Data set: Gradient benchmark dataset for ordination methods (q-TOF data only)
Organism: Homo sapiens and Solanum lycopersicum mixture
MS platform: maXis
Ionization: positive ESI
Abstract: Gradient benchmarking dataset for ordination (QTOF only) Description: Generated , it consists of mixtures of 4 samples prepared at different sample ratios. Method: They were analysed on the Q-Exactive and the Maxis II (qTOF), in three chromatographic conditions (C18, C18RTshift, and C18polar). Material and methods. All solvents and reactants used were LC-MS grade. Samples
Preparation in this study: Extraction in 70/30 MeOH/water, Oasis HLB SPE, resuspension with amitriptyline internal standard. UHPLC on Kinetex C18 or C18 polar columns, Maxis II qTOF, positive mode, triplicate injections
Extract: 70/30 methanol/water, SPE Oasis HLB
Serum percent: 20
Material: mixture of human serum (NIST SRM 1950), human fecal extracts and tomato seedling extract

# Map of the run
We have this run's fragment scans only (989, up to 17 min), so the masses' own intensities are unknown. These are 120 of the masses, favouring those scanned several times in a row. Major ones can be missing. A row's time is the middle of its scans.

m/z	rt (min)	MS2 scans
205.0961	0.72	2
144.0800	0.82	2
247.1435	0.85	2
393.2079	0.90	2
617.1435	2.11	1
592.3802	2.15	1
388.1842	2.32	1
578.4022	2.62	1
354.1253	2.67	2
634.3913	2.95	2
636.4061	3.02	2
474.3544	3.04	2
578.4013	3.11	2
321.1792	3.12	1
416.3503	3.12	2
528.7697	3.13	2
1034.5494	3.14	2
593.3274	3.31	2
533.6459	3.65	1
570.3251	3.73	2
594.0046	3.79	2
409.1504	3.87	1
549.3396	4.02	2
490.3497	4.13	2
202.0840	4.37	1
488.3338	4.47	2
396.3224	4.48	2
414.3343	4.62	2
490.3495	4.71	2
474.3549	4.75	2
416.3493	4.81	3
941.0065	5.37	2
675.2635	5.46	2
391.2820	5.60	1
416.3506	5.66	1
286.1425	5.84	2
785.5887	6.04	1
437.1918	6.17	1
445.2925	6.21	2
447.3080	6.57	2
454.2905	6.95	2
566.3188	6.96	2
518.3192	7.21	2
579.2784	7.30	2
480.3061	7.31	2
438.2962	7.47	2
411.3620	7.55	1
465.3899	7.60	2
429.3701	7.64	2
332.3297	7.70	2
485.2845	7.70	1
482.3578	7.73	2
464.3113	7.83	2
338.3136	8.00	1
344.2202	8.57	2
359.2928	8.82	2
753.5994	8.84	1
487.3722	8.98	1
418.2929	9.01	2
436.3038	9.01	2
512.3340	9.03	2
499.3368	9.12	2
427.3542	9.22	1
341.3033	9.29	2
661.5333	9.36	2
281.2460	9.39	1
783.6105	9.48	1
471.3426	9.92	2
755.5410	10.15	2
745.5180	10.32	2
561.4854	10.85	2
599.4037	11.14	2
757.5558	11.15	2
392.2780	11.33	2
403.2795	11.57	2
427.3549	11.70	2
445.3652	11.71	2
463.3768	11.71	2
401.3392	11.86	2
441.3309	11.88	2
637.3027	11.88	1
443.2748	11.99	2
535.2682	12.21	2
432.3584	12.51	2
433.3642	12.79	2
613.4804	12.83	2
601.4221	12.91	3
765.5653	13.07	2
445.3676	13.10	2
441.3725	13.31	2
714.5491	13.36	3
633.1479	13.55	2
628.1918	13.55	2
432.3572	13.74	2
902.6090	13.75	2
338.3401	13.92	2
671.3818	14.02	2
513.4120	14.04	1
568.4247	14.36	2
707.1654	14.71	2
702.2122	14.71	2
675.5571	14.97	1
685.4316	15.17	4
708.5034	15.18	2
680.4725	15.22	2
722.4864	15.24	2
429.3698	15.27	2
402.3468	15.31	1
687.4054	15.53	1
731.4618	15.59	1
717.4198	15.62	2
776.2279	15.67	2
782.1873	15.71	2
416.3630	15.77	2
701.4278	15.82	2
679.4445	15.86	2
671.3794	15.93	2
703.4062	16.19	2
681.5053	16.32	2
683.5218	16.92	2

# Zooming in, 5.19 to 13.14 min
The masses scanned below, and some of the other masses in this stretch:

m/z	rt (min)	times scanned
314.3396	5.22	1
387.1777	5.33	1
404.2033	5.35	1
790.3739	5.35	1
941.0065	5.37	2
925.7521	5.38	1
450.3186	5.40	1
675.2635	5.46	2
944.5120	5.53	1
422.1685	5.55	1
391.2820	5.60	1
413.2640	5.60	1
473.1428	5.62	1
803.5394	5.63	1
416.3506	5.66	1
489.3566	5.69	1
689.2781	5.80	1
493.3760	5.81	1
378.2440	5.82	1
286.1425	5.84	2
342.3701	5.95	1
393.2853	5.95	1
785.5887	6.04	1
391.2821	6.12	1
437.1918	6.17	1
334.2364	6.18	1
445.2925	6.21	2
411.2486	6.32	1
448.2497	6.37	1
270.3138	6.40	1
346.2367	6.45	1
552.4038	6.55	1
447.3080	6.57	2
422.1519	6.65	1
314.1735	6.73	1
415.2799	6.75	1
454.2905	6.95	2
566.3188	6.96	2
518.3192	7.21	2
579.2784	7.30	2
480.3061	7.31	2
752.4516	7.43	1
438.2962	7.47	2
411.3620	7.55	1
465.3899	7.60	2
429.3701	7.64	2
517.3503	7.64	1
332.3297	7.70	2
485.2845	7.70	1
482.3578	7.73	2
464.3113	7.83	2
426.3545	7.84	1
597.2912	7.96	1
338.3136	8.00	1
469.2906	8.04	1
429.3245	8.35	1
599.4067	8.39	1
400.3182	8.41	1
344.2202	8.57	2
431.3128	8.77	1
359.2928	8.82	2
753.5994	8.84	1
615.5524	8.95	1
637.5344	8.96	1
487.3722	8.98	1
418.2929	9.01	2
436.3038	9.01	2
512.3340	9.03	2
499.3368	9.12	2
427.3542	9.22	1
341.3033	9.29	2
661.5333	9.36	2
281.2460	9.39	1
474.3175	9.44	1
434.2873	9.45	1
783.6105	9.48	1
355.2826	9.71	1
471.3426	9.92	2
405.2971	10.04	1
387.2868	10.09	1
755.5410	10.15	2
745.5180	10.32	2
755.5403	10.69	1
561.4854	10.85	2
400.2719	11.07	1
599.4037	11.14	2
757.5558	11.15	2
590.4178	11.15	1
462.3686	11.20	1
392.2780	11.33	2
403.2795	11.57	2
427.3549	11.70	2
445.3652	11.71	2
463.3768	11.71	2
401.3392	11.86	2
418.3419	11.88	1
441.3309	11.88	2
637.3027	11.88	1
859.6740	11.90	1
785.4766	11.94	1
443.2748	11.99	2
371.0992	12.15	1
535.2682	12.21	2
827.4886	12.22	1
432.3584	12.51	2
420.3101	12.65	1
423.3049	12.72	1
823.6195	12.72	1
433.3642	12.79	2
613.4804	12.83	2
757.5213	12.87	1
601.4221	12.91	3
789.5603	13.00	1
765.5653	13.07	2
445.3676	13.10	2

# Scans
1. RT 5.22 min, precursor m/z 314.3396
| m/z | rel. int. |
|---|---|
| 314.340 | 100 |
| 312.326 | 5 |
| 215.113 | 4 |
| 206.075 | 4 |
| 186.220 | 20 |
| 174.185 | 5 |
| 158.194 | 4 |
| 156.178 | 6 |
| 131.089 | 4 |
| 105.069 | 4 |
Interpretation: Composition C20H44NO+; not identified further. This scan alone may not settle the call.

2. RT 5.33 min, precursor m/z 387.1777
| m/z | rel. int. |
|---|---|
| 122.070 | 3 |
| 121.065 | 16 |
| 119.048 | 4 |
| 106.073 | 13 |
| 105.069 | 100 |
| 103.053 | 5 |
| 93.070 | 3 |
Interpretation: Tentatively Cc1ccc(C2OC3COC(c4ccc(C)cc4)OC3C(C(O)CO)O2)cc1 or a related isomer (C22H26O6, [M+H]+).
Ranked candidates for C22H26O6 [M+H]+:
- Cc1ccc(C2OC3COC(c4ccc(C)cc4)OC3C(C(O)CO)O2)cc1, p=0.33
- Cc1ccc(C2OCC(C3OC(c4ccc(C)cc4)OC3C(O)CO)O2)cc1, p=0.05
- Cc1ccc(C2OCC(C(O)C(O)C3COC(c4ccc(C)cc4)O3)O2)cc1, p=0.04
- not listed, p=0.58
Annotated peaks:
- 103.053 = C8H7+
- 105.069 = C8H9+
- 119.048 = C8H7O+
- 121.065 = C8H9O+

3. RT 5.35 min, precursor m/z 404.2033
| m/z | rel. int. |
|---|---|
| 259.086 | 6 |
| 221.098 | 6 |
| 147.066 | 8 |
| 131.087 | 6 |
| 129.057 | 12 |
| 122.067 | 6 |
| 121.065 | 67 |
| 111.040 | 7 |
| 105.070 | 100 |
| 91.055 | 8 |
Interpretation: Comes out with scan 2, and the two masses fit one molecule, C22H26O6, as [M+H]+ there and [M+NH4]+ here. So this ion is probably C22H30NO6+.
Ranked candidates for C22H26O6 [M+NH4]+:
- Cc1ccc(C2OC3COC(c4ccc(C)cc4)OC3C(C(O)CO)O2)cc1, p=0.37
- Cc1ccc(C2OCC(C(O)C(O)C3COC(c4ccc(C)cc4)O3)O2)cc1, p=0.07
- Cc1ccccc1C1OC2COC(c3ccccc3C)OC2C(C(O)CO)O1, p=0.04
- Cc1ccc(C2OCC(C3OC(c4ccc(C)cc4)OC3C(O)CO)O2)cc1, p=0.04
- not listed, p=0.48
Annotated peaks:
- 105.070 = C8H9+
- 121.065 = C8H9O+

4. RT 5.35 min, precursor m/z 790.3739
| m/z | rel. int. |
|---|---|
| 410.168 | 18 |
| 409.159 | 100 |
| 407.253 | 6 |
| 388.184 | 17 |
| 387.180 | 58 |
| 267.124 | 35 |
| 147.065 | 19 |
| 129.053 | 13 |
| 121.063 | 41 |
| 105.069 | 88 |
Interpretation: Comes out with scan 2, and the two masses fit one molecule, C22H26O6, as [M+H]+ there and [2M+NH4]+ here. The ion is then C44H56NO12+.
Annotated peaks:
- 105.069 = C8H9+
- 121.063 = C8H9O+
- 147.065 = C6H11O4+
- 267.124 = C17H17NO2+•
- 387.180 = C22H27O6+
- 409.159 = C31H21O+

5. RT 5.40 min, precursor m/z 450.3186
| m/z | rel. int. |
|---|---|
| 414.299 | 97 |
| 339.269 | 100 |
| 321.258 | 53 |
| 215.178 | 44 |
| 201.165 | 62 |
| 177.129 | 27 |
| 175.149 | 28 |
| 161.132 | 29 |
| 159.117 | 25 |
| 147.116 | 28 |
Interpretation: Tentatively Glycoursodeoxycholic acid, CC(CCC(=O)NCC(=O)O)C1CCC2C3C(O)CC4CC(O)CCC4(C)C3CCC12C (C26H43NO5, [M+H]+). Class: Steroids and steroid derivatives.
Ranked candidates for C26H43NO5 [M+H]+:
- Glycoursodeoxycholic acid, CC(CCC(=O)NCC(=O)O)C1CCC2C3C(O)CC4CC(O)CCC4(C)C3CCC12C, p=0.67
- glycodeoxycholic acid, CC(CCC(=O)NCC(=O)O)C1CCC2C3CCC4CC(O)CCC4(C)C3CC(O)C12C, p=0.03
- not listed, p=0.30
Annotated peaks:
- 147.116 = C11H15+
- 159.117 = C12H15+
- 161.132 = C12H17+
- 215.178 = C16H23+
- 321.258 = C24H33+
- 339.269 = C24H35O+
- 414.299 = C26H40NO3+ loss of 2 H2O

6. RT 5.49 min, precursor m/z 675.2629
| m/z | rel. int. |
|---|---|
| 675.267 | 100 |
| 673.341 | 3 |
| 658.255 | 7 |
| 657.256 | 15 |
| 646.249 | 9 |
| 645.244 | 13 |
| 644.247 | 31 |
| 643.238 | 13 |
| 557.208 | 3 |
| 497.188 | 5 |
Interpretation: Losses from the precursor: H2O to 657.256, CH4O to 643.238. Ranked ion formulas (unconfirmed): C38H40N2NaO8+ 0.31; C35H39N4O10+ 0.21. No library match.

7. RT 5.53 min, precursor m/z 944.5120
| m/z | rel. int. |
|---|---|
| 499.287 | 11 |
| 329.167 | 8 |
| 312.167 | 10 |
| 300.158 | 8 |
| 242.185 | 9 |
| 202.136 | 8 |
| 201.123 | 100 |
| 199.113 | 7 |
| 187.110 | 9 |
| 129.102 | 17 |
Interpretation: By mass alone: 129.102 C6H13N2O+. No confident formula. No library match.

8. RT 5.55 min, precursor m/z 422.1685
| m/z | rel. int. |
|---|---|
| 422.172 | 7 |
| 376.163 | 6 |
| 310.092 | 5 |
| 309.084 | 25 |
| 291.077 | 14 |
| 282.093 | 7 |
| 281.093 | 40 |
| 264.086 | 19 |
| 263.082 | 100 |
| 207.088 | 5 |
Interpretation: No confident formula. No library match.

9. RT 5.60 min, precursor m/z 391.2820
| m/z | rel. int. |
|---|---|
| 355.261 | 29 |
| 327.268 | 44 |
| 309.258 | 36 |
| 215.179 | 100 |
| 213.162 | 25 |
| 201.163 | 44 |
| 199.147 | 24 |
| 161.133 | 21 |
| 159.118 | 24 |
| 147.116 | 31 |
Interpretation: Level 2: 12-Ketolithocholic acid | C24H38O4 | [M+H]+ | C1C(O)CCC2(C)C1CCC1C2CC(=O)C2(C)C(C(C)CCC(=O)O)CCC12 A positional isomer or stereoisomer could give the same spectrum. Class: Lipids and lipid-like molecules > Steroids and steroid derivatives.
Annotated peaks:
- 147.116 = C11H15+
- 161.133 = C12H17+
- 199.147 = C15H19+
- 201.163 = C15H21+
- 213.162 = C16H21+
- 215.179 = C16H23+
- 327.268 = C23H35O+ loss of CH2O2 + H2O
- 355.261 = C24H35O2+ loss of 2 H2O

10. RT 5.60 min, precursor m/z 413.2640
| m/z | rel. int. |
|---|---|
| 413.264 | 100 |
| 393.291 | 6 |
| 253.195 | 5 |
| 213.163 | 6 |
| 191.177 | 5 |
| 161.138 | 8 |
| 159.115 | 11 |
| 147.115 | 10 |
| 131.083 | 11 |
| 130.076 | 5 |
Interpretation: Elutes with scan 9, and the two masses fit one molecule, C24H38O4, as [M+H]+ there and [M+Na]+ here. So this ion is probably C24H38NaO4+.
Ranked candidates for C24H38O4 [M+Na]+:
- Apocholic acid, CC(CCC(=O)O)C1CCC2=C3CCC4CC(O)CCC4(C)C3CC(O)C21C, p=0.13
- 3beta,12alpha-Dihydroxychol-5-en-24-oic Acid, CC(CCC(=O)O)C1CCC2C3CC=C4CC(O)CCC4(C)C3CC(O)C12C, p=0.04
- 3beta,7alpha-Dihydroxychol-4-en-24-oic Acid, CC(CCC(=O)O)C1CCC2C3C(O)CC4=CC(O)CCC4(C)C3CCC12C, p=0.04
- not listed, p=0.79
Annotated peaks:
- 213.163 = C16H21+
- 253.195 = C19H25+
- 413.264 = precursor

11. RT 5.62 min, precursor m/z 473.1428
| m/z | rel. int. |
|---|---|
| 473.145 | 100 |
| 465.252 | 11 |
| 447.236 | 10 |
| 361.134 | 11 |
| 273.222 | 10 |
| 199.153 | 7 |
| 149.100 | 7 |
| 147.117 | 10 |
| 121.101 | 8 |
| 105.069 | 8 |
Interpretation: Composition C22H27ClN2NaO6+; not identified further. This ion alone may not settle the call.

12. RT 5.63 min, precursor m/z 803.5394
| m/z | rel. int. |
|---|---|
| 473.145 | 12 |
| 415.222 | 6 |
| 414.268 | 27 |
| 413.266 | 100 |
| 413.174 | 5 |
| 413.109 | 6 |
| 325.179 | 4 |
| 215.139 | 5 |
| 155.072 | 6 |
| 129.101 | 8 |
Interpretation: Appears at about the same time as scan 9, and together they fit one molecule, C24H38O4, as [M+H]+ there and [2M+Na]+ here. The ion is then C48H76NaO8+.
Annotated peaks:
- 215.139 = C13H20NaO+
- 325.179 = C21H25O3+
- 413.174 = C27H25O4+
- 415.222 = C26H32NaO3+

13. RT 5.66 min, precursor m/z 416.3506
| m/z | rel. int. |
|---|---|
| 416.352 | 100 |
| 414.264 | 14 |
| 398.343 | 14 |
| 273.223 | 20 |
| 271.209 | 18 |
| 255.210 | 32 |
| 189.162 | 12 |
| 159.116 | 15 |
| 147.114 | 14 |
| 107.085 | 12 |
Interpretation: Tentatively Tomatidine, CC1CCC2(NC1)OC1CC3C4CCC5CC(O)CCC5(C)C4CCC3(C)C1C2C (C27H45NO2, [M+H]+).

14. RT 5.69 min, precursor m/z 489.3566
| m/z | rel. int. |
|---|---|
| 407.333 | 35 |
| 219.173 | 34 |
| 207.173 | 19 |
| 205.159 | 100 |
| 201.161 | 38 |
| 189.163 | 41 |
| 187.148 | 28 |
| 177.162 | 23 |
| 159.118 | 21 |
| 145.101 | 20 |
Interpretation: Likely euscaphic acid, CC1CCC2(C(=O)O)CCC3(C)C(=CCC4C5(C)CC(O)C(O)C(C)(C)C5CCC43C)C2C1(C)O or a close isomer (C30H48O5, [M+H]+). Class: Prenol lipids.
Ranked candidates for C30H48O5 [M+H]+:
- euscaphic acid, CC1CCC2(C(=O)O)CCC3(C)C(=CCC4C5(C)CC(O)C(O)C(C)(C)C5CCC43C)C2C1(C)O, p=0.24
- arjunic acid, CC1(C)CCC2(C(=O)O)CCC3(C)C(=CCC4C5(C)CC(O)C(O)C(C)(C)C5CCC43C)C2C1O, p=0.07
- CC(C(=O)O)C1(O)CCC2C3=CCC4C5(C)CC(O)C(O)C(C)(C)C5CCC4(C)C3(C)CCC21C, p=0.04
- CC1(C)CCC2(C(=O)O)CCC3(C)C(=CCC4C5(C)CC(O)C(O)C(C)(C)C5CCC43C)C2(O)C1, p=0.04
- not listed, p=0.61
Annotated peaks:
- 145.101 = C11H13+
- 187.148 = C14H19+
- 189.163 = C14H21+
- 205.159 = C14H21O+
- 207.173 = C14H23O+
- 219.173 = C15H23O+

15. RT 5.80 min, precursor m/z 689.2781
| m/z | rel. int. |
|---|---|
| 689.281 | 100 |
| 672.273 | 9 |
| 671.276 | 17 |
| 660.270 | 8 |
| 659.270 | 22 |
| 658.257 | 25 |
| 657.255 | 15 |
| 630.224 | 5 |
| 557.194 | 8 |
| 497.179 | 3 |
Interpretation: Losses from the precursor: CH2O to 659.270, CH4O to 657.255. No confident formula. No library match.

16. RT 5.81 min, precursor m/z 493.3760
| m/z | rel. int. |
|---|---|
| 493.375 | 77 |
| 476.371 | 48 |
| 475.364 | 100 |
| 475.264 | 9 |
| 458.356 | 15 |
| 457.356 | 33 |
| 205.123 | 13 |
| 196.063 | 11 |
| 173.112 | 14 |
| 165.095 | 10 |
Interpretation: Tentative composition C32H49N2O2+. This scan alone may not settle the call.

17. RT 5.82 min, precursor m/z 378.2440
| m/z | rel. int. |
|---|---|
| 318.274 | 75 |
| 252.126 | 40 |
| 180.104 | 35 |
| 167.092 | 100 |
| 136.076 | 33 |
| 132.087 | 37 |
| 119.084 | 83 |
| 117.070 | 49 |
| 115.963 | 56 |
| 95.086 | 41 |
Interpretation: By mass alone: 117.070 C9H9+, 95.086 C7H11+. No confident formula. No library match.

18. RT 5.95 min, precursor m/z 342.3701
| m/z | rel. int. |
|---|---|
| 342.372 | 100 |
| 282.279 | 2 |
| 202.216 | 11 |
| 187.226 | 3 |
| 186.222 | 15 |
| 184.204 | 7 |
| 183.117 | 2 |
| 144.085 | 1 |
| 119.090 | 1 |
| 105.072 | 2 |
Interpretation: Ion C22H48NO+, likely [M]+ of C22H48NO; structure open. This scan alone may not settle the call.
Ranked candidates for C22H48NO [M]+:
- CCCCCCCCCC[N+](C)(C)CCCCCCCCCCO (in silico), p=0.16
- decyl-(2-hydroxydecyl)-dimethylazanium, CCCCCCCCCC[N+](C)(C)CC(O)CCCCCCCC, p=0.05
- not listed, p=0.79
Annotated peaks:
- 186.222 = C12H28N+
- 202.216 = C12H28NO+
- 342.372 = precursor

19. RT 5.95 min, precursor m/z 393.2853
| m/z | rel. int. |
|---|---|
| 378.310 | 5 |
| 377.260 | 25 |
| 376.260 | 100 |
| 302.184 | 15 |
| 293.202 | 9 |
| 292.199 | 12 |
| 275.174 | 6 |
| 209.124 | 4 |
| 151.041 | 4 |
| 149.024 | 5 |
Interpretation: Tentatively CC(C)(C)C(=O)Nc1cc(NC(=O)C(C)(C)C)cc(NC(=O)C(C)(C)C)c1 or a related isomer (C21H33N3O3, [M+NH4]+).
Ranked candidates for C21H33N3O3 [M+NH4]+:
- CC(C)(C)C(=O)Nc1cc(NC(=O)C(C)(C)C)cc(NC(=O)C(C)(C)C)c1, p=0.38
- N-[3,5-bis(2-methylbutanoylamino)phenyl]-2-methylbutanamide, CCC(C)C(=O)Nc1cc(NC(=O)C(C)CC)cc(NC(=O)C(C)CC)c1, p=0.05
- not listed, p=0.57
Annotated peaks:
- 149.024 = C8H5O3+
- 275.174 = C16H23N2O2+
- 293.202 = C20H25N2+
- 376.260 = C21H34N3O3+ loss of NH3

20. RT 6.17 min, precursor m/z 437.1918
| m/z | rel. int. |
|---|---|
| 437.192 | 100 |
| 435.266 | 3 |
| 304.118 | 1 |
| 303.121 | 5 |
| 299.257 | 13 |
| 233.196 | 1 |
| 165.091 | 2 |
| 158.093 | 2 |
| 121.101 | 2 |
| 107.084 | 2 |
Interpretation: Tentative composition C24H30NaO6+. This scan alone may not settle the call.

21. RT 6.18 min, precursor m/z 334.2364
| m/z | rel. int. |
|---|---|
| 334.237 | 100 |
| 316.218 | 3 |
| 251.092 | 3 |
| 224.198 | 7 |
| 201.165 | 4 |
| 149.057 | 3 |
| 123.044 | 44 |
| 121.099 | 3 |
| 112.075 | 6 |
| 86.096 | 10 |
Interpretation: Composition C20H32NO3+; not identified further. This scan alone may not settle the call.
Annotated peaks:
- 86.096 = C5H12N+
- 112.075 = C6H10NO+
- 123.044 = C7H7O2+
- 334.237 = precursor

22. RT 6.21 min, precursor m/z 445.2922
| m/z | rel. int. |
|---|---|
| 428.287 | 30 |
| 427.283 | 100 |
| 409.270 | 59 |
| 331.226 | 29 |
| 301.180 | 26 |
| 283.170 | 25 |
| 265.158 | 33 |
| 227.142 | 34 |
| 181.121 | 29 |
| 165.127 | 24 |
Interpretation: Ion C27H41O5+, likely [M+H]+ of C27H40O5; structure open.
Ranked candidates for C27H40O5 [M+H]+:
- CC1CCC2(OC1)OC1CC3C4CCC5=CC(O)C(O)CC5(C)C4CC(=O)C3(C)C1C2C, p=0.10
- CC1CCC2(OC1)OC1CC3C4CCC5CC(=O)CCC5(C)C4CC(=O)C3(C)C1(O)C2C, p=0.05
- not listed, p=0.85
Annotated peaks:
- 165.127 = C11H17O+
- 181.121 = C11H17O2+
- 227.142 = C16H19O+
- 283.170 = C19H23O2+
- 301.180 = C19H25O3+
- 331.226 = C21H31O3+
- 427.283 = C27H39O4+ loss of H2O

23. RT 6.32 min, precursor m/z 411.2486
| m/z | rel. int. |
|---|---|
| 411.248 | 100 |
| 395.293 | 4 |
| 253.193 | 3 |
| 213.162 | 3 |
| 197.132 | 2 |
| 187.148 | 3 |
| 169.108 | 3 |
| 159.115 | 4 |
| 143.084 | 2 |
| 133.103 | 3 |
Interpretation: Tentative composition C24H36NaO4+.

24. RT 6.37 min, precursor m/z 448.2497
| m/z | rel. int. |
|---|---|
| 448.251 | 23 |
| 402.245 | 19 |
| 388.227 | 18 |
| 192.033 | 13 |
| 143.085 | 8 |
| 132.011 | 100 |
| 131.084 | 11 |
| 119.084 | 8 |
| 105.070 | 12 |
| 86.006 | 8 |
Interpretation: Losses from the precursor: CH2O2 to 402.245. By mass alone: 143.085 C11H11+, 119.084 C9H11+, 105.070 C8H9+. No confident formula. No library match.

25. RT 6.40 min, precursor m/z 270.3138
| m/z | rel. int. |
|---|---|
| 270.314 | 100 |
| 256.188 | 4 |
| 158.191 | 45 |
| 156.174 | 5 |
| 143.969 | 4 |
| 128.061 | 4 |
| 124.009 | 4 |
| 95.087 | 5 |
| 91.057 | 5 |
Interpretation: Tentative composition C18H40N+.

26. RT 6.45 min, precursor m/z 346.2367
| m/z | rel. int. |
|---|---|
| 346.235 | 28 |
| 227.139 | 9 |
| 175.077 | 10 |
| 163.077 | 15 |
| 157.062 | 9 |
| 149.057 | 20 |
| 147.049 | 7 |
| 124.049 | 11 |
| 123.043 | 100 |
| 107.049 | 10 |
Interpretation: Composition C21H32NO3+; not identified further. This scan alone may not settle the call.
Annotated peaks:
- 107.049 = C7H7O+
- 123.043 = C7H7O2+
- 346.235 = precursor

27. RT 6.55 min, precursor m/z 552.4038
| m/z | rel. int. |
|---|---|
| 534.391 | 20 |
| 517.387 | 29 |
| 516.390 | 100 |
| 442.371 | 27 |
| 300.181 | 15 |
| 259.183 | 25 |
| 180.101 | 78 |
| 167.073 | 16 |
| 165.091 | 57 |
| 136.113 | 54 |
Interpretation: No confident formula. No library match.

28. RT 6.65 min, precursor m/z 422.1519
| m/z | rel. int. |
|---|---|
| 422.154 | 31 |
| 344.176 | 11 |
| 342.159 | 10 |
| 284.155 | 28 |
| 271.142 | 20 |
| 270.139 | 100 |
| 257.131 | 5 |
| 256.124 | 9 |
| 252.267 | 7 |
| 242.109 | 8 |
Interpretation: Tentatively CC(C)c1nc(N(C)S(C)(=O)=O)nc(-c2ccc(F)cc2)c1C=CC1OCCO1 or a related isomer (C20H24FN3O4S, [M+H]+).
Annotated peaks:
- 256.124 = C15H15FN3+
- 257.131 = C12H21N2O2S+
- 270.139 = C16H17FN3+
- 284.155 = C17H19FN3+
- 342.159 = C19H21FN3O2+ loss of CH4O2S
- 344.176 = C19H23FN3O2+ loss of CH2O2S
- 422.154 = precursor

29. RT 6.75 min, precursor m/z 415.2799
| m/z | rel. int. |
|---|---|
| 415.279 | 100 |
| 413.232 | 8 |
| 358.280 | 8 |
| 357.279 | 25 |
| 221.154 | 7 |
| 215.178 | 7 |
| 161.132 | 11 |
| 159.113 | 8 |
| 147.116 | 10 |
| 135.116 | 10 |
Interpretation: Composition C24H40NaO4+; not identified further. Class: Steroids and steroid derivatives.
Annotated peaks:
- 135.116 = C10H15+
- 147.116 = C11H15+
- 161.132 = C12H17+
- 215.178 = C16H23+
- 357.279 = C24H37O2+
- 415.279 = precursor

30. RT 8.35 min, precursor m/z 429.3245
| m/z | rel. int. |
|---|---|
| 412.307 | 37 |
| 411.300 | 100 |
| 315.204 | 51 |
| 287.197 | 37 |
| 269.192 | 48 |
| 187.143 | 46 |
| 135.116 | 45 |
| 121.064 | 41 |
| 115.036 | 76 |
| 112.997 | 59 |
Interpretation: No confident formula. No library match.

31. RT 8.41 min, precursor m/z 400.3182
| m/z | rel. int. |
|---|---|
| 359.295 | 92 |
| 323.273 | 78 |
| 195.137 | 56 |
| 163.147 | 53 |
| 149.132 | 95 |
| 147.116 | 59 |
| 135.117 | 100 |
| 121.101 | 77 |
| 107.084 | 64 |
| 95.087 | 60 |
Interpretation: Composition C26H42NO2+; not identified further. Class: Steroids and steroid derivatives.
Annotated peaks:
- 107.084 = C8H11+
- 121.101 = C9H13+
- 135.117 = C10H15+
- 147.116 = C11H15+
- 149.132 = C11H17+
- 163.147 = C12H19+
- 195.137 = C12H19O2+
- 323.273 = C24H35+ loss of C2H7NO2
- 359.295 = C24H39O2+ loss of C2H3N

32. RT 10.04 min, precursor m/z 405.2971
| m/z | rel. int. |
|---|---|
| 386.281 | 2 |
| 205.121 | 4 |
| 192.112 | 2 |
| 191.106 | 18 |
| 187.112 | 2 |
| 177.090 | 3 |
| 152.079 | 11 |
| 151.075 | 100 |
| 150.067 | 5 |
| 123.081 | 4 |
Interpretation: Composition C25H41O4+; not identified further. Class: Prenol lipids.
Annotated peaks:
- 151.075 = C9H11O2+
- 191.106 = C12H15O2+

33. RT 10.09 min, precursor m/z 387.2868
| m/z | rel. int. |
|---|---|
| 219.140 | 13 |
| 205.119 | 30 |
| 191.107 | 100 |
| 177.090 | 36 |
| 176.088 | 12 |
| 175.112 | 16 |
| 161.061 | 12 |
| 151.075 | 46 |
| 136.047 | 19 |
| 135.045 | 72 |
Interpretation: Composition C25H39O3+; not identified further. This ion alone may not settle the call.
Annotated peaks:
- 151.075 = C9H11O2+
- 175.112 = C12H15O+
- 177.090 = C11H13O2+
- 191.107 = C12H15O2+

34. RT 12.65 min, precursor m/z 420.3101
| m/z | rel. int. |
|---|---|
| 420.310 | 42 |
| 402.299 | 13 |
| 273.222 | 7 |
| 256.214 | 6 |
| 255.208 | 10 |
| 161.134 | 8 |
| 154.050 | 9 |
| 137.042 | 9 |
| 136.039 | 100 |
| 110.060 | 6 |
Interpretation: Ion C25H42NO4+, likely [M+H]+ of C25H41NO4; structure open. This scan alone may not settle the call.
Annotated peaks:
- 110.060 = C6H8NO+
- 136.039 = C7H6NO2+
- 154.050 = C7H8NO3+
- 273.222 = C19H29O+
- 402.299 = C25H40NO3+ loss of H2O
- 420.310 = precursor

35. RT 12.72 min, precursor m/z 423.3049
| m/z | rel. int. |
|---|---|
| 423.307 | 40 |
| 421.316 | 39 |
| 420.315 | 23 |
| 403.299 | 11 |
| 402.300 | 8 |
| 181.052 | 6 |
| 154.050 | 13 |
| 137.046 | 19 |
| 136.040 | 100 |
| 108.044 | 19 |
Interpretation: Losses from the precursor: HF to 403.299. By mass alone: 154.050 C7H8NO3+. No confident formula. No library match.

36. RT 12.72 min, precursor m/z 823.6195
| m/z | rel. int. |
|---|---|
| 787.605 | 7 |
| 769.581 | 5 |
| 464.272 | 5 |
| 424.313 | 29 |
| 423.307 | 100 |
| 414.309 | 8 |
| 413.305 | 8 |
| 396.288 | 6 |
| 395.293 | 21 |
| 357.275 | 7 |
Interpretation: Tentative composition C46H88NaO10+.
Annotated peaks:
- 357.275 = C22H38NaO2+
- 395.293 = C27H39O2+
- 413.305 = C27H41O3+
- 423.307 = C23H44NaO5+

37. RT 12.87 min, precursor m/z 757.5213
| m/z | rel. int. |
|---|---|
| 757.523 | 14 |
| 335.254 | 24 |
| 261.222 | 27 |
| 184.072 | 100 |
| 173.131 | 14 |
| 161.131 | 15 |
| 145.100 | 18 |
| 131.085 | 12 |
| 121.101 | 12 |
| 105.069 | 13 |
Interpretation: By mass alone: 145.100 C11H13+, 131.085 C10H11+, 121.101 C9H13+, 105.069 C8H9+. No confident formula. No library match.

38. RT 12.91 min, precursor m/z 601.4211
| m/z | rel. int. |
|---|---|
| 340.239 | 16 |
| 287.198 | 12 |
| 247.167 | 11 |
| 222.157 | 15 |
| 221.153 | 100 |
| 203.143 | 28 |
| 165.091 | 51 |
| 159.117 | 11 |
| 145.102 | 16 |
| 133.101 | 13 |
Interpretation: Tentative composition C40H57O4+.
Annotated peaks:
- 133.101 = C10H13+
- 145.102 = C11H13+
- 159.117 = C12H15+
- 165.091 = C10H13O2+
- 203.143 = C14H19O+
- 221.153 = C14H21O2+
- 340.239 = C23H32O2+•

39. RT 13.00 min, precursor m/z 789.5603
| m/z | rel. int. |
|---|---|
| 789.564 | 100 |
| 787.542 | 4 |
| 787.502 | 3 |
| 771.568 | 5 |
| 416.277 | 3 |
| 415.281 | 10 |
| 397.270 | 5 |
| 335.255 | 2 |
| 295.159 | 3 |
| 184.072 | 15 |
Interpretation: No confident formula. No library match.

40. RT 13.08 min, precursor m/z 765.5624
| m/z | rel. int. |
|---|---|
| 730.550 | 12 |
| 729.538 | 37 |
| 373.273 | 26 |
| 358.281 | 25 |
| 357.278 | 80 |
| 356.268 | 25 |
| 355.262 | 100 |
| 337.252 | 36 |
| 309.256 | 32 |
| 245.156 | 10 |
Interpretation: Tentative composition C48H77O7+.
Ranked candidates for C48H76O7 [M+H]+:
- CC(CCC(=O)OC1CCC2(C)C(CCC3C2CC(O)C2(C)C(C(C)CCC(=O)O)CCC32)C1)C1CCC2C3CCC4CC(O)CCC4(C)C3CC(=O)C12C, p=0.16
- not listed, p=0.84
Annotated peaks:
- 309.256 = C23H33+
- 337.252 = C24H33O+
- 355.262 = C24H35O2+
- 357.278 = C24H37O2+
- 373.273 = C24H37O3+
- 730.550 = C48H74O5+•

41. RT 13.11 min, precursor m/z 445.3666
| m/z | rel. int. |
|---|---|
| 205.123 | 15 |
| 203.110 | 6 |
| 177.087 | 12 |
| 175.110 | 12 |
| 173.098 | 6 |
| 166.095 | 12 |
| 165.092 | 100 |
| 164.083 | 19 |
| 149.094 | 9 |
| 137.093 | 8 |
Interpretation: Composition C29H49O3+; not identified further. This scan alone may not settle the call.

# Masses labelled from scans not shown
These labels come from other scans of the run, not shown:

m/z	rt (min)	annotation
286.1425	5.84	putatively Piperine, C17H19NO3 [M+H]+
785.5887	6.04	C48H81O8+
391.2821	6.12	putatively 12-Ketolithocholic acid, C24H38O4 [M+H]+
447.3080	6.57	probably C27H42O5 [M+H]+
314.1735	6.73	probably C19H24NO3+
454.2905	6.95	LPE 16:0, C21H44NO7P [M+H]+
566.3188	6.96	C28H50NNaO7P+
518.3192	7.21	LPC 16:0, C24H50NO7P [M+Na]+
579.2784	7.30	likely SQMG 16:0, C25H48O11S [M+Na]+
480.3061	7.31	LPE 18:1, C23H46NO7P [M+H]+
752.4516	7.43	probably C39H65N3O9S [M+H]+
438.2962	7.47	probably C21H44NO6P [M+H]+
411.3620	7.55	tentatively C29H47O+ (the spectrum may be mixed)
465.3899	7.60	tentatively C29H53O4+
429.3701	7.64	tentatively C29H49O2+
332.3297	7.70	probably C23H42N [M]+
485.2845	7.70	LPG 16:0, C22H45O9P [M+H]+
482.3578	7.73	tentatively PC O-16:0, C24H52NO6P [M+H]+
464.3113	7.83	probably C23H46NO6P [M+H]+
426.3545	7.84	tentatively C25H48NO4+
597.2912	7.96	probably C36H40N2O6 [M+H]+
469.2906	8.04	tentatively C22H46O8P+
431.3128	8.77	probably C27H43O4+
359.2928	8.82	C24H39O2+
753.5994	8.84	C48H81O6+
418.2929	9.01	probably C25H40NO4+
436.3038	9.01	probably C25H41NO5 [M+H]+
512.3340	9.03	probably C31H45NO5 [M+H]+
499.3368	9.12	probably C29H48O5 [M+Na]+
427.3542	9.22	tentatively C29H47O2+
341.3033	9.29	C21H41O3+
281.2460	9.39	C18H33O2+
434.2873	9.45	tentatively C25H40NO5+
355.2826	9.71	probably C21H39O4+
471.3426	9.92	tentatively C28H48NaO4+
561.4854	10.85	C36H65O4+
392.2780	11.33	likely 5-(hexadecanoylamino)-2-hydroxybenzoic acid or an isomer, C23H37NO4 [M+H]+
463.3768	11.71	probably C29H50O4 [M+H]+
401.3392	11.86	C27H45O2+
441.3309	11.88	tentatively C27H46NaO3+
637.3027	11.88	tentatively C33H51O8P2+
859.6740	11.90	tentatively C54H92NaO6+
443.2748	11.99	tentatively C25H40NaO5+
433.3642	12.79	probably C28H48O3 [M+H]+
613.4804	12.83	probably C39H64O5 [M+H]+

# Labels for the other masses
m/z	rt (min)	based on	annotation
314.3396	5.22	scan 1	probably C20H44NO+
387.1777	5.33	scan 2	tentatively Cc1ccc(C2OC3COC(c4ccc(C)cc4)OC3C(C(O)CO)O2)cc1 or an isomer, C22H26O6 [M+H]+
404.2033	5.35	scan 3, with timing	probably [M+NH4]+ of the molecule that gives 387.1777 (C22H26O6)
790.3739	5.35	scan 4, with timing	probably [2M+NH4]+ of the molecule that gives 387.1777 (C22H26O6)
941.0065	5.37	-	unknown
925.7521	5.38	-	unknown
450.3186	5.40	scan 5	tentatively Glycoursodeoxycholic acid, C26H43NO5 [M+H]+
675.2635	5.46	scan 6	unknown
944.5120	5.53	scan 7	unknown
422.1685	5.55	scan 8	unknown
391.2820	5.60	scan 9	putatively 12-Ketolithocholic acid, C24H38O4 [M+H]+
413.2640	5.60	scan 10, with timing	probably [M+Na]+ of the molecule that gives 391.2820 (putatively 12-Ketolithocholic acid)
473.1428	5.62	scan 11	probably C22H27ClN2NaO6+
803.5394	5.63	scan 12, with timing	probably [2M+Na]+ of the molecule that gives 391.2820 (putatively 12-Ketolithocholic acid)
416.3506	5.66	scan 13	tentatively Tomatidine, C27H45NO2 [M+H]+
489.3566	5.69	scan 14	likely euscaphic acid or an isomer, C30H48O5 [M+H]+
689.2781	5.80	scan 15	unknown
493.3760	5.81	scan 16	tentatively C32H49N2O2+
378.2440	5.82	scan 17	unknown
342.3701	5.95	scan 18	probably C22H48NO [M]+
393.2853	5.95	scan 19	tentatively CC(C)(C)C(=O)Nc1cc(NC(=O)C(C)(C)C)cc(NC(=O)C(C)(C)C)c1 or an isomer, C21H33N3O3 [M+NH4]+, usually a lab contaminant
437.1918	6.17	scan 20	tentatively C24H30NaO6+
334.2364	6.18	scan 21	probably C20H32NO3+
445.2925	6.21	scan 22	probably C27H40O5 [M+H]+
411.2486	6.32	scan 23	tentatively C24H36NaO4+
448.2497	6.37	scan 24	unknown
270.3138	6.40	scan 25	tentatively C18H40N+
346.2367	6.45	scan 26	probably C21H32NO3+
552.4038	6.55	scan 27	unknown
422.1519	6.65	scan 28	tentatively CC(C)c1nc(N(C)S(C)(=O)=O)nc(-c2ccc(F)cc2)c1C=CC1OCCO1 or an isomer, C20H24FN3O4S [M+H]+
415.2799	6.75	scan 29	C24H40NaO4+
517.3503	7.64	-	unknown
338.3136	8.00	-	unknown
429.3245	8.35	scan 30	unknown
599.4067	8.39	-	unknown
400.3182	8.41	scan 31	C26H42NO2+
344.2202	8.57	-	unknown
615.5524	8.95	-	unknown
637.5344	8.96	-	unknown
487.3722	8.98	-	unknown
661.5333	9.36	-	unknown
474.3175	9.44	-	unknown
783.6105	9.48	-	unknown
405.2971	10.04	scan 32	C25H41O4+
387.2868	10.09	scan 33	probably C25H39O3+
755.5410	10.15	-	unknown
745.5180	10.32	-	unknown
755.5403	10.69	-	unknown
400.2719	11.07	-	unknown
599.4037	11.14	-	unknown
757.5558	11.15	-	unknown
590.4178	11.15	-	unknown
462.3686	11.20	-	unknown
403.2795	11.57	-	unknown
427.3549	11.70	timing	probably [M+H-2H2O]+ of the molecule that gives 463.3768 (C29H50O4)
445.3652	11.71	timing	probably [M+H-H2O]+ of the molecule that gives 463.3768 (C29H50O4)
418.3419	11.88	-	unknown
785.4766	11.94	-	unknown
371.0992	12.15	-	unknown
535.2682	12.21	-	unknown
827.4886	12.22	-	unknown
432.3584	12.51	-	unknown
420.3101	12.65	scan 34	probably C25H41NO4 [M+H]+
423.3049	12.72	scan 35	unknown
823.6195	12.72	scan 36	tentatively C46H88NaO10+
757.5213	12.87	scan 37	unknown
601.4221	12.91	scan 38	tentatively C40H57O4+
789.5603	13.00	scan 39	unknown
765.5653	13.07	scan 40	tentatively C48H77O7+
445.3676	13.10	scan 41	probably C29H49O3+

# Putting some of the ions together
- At 5.33 min, 3 masses probably come from one molecule, tentatively Cc1ccc(C2OC3COC(c4ccc(C)cc4)OC3C(C(O)CO)O2)cc1 or an isomer (C22H26O6): 387.1777 [M+H]+, 404.2033 [M+NH4]+ and 790.3739 [2M+NH4]+.
- At 5.60 min, 3 masses probably come from one molecule, putatively 12-Ketolithocholic acid (C24H38O4): 391.2820 [M+H]+, 413.2640 [M+Na]+ and 803.5394 [2M+Na]+.
- At 11.71 min, 3 masses probably come from one molecule, C29H50O4: 463.3768 [M+H]+, 445.3652 [M+H-H2O]+ and 427.3549 [M+H-2H2O]+.